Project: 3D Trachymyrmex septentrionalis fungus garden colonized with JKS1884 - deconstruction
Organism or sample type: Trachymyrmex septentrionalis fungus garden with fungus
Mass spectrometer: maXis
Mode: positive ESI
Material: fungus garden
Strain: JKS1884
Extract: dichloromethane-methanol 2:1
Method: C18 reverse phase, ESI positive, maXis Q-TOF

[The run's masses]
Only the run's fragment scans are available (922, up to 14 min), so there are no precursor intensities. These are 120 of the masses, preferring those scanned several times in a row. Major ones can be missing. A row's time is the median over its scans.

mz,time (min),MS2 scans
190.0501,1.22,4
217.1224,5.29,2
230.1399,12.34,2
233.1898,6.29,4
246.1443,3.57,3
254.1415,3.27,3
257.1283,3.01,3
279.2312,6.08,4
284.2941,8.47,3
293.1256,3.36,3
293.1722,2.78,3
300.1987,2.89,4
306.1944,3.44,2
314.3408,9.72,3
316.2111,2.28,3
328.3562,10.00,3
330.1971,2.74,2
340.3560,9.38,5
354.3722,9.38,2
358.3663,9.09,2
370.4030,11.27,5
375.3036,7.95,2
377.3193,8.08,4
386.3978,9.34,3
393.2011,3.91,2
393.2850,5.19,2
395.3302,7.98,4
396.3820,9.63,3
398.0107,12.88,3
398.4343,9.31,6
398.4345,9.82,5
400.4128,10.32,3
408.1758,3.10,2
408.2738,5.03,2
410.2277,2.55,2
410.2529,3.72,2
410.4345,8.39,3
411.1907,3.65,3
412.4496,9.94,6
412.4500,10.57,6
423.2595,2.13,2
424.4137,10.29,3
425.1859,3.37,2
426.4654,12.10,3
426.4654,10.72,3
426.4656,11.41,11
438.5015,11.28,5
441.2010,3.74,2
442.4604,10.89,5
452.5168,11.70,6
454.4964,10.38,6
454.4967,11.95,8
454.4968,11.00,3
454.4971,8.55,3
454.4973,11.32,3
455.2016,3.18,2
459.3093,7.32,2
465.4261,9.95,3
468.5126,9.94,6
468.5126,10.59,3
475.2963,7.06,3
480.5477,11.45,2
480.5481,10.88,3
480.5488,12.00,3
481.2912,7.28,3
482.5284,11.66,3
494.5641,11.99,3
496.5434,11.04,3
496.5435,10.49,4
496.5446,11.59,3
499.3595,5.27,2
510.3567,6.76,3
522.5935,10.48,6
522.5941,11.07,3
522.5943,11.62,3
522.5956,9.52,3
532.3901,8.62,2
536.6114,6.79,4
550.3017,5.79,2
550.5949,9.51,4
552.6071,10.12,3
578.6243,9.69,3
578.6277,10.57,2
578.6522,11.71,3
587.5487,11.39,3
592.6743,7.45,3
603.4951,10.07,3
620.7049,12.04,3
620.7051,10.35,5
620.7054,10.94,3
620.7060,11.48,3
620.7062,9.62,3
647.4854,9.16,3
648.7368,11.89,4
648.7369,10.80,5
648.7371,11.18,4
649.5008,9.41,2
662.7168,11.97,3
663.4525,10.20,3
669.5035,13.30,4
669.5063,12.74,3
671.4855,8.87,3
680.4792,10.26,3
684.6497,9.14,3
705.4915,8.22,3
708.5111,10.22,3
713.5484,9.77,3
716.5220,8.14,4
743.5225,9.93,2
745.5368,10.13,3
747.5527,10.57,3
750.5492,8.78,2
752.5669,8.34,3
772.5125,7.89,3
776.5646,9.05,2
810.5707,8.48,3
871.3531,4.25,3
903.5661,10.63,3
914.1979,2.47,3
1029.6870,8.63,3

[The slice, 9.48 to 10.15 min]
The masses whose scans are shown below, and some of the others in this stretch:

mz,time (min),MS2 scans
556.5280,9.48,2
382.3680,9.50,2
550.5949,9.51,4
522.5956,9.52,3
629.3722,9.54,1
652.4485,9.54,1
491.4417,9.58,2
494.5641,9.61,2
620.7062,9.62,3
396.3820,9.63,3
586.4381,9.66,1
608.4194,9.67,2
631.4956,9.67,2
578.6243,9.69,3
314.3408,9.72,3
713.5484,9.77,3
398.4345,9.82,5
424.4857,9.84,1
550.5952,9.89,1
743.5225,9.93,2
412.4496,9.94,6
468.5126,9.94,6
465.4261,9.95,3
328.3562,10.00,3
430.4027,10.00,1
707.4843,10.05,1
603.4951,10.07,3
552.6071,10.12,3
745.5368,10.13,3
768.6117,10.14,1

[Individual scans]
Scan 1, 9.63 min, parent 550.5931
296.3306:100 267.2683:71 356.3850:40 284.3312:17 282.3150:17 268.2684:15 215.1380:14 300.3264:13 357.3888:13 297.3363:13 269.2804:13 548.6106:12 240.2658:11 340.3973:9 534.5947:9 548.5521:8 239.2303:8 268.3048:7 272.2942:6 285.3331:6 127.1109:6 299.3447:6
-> Tentative composition C37H76NO+. This scan alone may not settle the call. Confidence 0.79.
Peaks: 300.3264 C19H42NO+ | 296.3306 C20H42N+ | 284.3312 C19H42N+ | 282.3150 C19H40N+ | 272.2942 C17H38NO+ | 267.2683 C18H35O+

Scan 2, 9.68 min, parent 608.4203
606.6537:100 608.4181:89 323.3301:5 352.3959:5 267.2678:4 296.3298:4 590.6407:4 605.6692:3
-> Tentative composition C36H60NNaO3P+. Another ion of the same compound would help confirm this.

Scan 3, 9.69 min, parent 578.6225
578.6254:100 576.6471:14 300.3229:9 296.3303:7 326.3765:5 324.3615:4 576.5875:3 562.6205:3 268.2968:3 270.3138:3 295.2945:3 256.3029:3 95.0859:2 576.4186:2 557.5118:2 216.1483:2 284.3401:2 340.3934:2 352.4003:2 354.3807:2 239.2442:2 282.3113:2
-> Tentative composition C39H80NO+.

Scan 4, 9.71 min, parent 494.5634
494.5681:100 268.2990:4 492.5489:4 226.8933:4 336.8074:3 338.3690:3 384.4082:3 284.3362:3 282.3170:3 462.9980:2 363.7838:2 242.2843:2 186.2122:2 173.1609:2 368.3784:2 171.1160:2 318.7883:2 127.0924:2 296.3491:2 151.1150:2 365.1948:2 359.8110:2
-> Tentative composition C34H72N+. This scan alone may not settle the call.

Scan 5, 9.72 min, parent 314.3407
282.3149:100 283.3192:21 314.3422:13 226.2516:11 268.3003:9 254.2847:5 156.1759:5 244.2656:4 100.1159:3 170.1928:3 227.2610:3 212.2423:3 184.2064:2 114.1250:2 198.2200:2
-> Mass differences fit CH4O to 282.3149. Ranked ion formulas (unconfirmed): C20H44NO+, score 0.31.

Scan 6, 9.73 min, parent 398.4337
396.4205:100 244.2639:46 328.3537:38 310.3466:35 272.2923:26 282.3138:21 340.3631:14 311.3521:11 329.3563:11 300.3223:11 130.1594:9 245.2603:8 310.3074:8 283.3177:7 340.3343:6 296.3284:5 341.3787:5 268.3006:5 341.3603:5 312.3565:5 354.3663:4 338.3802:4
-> Tentative composition C26H56NO+. This scan alone may not settle the call.

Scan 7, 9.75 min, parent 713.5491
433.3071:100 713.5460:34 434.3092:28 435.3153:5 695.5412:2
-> Tentative composition C46H74NaO4+. Confidence 0.63. Likely class: Steroids and steroid derivatives.
Peaks: 713.5460 C46H74NaO4+ precursor | 433.3071 C28H42NaO2+

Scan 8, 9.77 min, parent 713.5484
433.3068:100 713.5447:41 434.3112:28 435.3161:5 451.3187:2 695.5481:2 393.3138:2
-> Tentative composition C46H74NaO4+. Confidence 0.63.
Peaks: 713.5447 C46H74NaO4+ precursor | 433.3068 C28H42NaO2+

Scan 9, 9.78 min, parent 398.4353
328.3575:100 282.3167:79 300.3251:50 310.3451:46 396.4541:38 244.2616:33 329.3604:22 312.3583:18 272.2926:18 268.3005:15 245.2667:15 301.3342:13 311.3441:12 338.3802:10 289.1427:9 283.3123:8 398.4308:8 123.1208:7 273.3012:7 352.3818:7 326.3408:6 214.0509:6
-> Tentative composition C26H56NO+. This scan alone may not settle the call. Confidence 0.77.
Peaks: 338.3802 C23H48N+ (C3H8O lost) | 328.3575 C21H46NO+ (C5H10 lost) | 326.3408 C21H44NO+ (C5H12 lost) | 300.3251 C19H42NO+ (C7H14 lost) | 282.3167 C19H40N+ | 268.3005 C18H38N+

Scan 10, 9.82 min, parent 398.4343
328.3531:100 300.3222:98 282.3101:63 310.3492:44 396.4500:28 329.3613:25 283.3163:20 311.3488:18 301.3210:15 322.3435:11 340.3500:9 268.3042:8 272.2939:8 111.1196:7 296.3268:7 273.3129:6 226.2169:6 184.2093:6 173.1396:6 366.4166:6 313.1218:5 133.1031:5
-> Tentative composition C26H56NO+. This scan alone may not settle the call. Much of the strong signal is not assigned to this ion.

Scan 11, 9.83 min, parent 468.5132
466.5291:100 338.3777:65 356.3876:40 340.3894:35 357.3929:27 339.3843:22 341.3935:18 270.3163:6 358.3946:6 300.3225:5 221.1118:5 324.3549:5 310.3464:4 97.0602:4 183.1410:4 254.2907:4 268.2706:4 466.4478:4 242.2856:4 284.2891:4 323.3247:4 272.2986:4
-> Tentative composition C31H66NO+.

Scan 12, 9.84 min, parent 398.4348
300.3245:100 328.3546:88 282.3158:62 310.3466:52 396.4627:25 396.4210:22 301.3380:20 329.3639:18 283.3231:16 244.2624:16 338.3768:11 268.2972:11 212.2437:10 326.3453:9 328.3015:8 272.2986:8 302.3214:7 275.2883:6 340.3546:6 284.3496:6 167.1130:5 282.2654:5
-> Tentative composition C26H56NO+. This scan alone may not settle the call.

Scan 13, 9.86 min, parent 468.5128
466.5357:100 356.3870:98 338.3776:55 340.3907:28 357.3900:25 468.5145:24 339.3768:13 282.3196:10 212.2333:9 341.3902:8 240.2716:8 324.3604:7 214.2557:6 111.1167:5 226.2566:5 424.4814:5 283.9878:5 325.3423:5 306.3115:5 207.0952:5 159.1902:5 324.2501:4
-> Tentative composition C31H66NO+.

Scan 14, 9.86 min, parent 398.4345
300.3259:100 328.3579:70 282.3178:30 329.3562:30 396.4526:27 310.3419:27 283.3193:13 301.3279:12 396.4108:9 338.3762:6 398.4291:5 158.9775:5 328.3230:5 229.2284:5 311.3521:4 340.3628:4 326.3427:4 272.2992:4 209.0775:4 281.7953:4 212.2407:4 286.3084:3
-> Tentative composition C26H56NO+. This scan alone may not settle the call. Confidence 0.77.
Peaks: 328.3579 C21H46NO+ (C5H10 lost) | 326.3427 C21H44NO+ (C5H12 lost) | 300.3259 C19H42NO+ (C7H14 lost)

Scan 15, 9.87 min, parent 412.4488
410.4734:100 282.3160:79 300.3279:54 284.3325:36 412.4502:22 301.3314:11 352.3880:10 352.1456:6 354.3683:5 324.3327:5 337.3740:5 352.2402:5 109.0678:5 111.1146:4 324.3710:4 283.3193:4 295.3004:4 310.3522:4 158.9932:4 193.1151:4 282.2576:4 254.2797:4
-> Tentative composition C27H58NO+. This scan alone may not settle the call. Confidence 0.72.
Peaks: 412.4502 C27H58NO+ precursor | 300.3279 C19H42NO+ | 284.3325 C19H42N+ | 282.3160 C19H40N+

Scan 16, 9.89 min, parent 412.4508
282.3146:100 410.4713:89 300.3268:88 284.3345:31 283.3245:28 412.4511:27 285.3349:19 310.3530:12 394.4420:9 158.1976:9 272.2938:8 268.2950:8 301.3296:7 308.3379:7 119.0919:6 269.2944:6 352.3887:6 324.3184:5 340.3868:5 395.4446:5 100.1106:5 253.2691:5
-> Tentative composition C27H58NO+. This scan alone may not settle the call. Confidence 0.73.
Peaks: 412.4511 C27H58NO+ precursor | 394.4420 C27H56N+ (H2O lost) | 300.3268 C19H42NO+ | 282.3146 C19H40N+ | 272.2938 C17H38NO+

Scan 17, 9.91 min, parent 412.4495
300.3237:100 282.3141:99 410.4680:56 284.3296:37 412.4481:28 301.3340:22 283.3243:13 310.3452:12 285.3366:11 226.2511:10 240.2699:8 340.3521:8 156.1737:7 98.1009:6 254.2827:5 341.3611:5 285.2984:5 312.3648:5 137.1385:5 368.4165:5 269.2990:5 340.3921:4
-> Tentative composition C27H58NO+. This scan alone may not settle the call.

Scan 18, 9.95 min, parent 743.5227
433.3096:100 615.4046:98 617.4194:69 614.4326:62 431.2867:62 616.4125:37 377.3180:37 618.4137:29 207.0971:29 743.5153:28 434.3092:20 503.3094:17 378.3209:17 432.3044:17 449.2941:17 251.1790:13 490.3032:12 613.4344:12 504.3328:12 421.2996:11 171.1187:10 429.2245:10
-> Unknown.

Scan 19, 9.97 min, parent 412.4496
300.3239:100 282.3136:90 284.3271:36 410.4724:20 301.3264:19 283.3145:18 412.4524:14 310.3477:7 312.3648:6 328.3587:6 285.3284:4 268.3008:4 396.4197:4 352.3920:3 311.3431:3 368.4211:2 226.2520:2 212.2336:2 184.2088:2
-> The ion is C27H58NO+. This scan alone may not settle the call.

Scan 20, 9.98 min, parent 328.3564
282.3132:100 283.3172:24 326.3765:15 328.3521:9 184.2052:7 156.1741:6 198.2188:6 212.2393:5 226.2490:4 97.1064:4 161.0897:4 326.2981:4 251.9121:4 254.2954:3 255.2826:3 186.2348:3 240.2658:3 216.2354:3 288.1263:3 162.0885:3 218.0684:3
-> The ion is C21H46NO+. This scan alone may not settle the call.

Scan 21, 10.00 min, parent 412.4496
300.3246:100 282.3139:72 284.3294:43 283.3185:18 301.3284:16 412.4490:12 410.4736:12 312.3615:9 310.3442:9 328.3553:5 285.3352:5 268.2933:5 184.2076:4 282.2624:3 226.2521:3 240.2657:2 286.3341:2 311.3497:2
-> The ion is C27H58NO+. This scan alone may not settle the call.

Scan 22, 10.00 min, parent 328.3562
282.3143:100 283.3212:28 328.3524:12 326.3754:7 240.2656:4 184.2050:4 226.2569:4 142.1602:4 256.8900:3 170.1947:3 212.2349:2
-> The ion is C21H46NO+. This scan alone may not settle the call.

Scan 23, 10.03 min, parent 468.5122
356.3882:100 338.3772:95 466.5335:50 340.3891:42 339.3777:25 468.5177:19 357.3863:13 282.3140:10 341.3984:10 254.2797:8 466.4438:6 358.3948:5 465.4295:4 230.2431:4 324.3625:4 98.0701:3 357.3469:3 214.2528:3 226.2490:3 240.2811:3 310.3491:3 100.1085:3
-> Tentative composition C31H66NO+. Confidence 0.52.
Peaks: 468.5177 C31H66NO+ precursor | 356.3882 C23H50NO+ | 338.3772 C23H48N+

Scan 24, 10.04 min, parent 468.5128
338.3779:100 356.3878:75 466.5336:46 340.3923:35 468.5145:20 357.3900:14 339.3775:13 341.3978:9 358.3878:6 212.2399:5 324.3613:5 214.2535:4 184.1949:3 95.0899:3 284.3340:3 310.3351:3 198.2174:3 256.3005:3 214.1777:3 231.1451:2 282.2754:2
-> Tentative composition C31H66NO+. Confidence 0.52.
Peaks: 468.5145 C31H66NO+ precursor | 356.3878 C23H50NO+ | 338.3779 C23H48N+ | 324.3613 C22H46N+

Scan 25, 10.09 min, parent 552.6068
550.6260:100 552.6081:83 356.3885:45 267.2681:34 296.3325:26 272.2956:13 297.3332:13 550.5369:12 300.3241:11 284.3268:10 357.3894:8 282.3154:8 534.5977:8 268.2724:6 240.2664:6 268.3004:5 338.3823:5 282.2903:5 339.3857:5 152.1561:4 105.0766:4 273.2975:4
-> Tentative composition C37H78NO+.

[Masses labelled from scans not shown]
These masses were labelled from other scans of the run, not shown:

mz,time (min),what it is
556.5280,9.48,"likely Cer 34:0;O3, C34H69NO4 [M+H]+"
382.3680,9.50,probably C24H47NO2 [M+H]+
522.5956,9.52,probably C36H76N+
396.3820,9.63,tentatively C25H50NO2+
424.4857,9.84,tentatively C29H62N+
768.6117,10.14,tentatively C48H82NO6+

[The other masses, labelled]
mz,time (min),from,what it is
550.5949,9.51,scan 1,tentatively C37H76NO+
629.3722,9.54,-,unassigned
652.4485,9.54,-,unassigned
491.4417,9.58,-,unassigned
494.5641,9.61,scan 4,tentatively C34H72N+
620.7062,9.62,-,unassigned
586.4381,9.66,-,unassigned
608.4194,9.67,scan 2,tentatively C36H60NNaO3P+
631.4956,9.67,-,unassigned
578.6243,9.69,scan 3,tentatively C39H80NO+
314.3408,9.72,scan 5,unassigned
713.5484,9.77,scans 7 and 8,tentatively C46H74NaO4+
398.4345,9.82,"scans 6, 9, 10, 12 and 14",tentatively C26H56NO+
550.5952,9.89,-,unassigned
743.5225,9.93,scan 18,unassigned
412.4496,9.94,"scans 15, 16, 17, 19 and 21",tentatively C27H58NO+
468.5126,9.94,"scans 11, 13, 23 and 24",tentatively C31H66NO+
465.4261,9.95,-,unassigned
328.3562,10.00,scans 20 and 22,probably C21H46NO+
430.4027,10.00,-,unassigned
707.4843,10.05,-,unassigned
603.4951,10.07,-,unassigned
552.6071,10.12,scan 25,tentatively C37H78NO+
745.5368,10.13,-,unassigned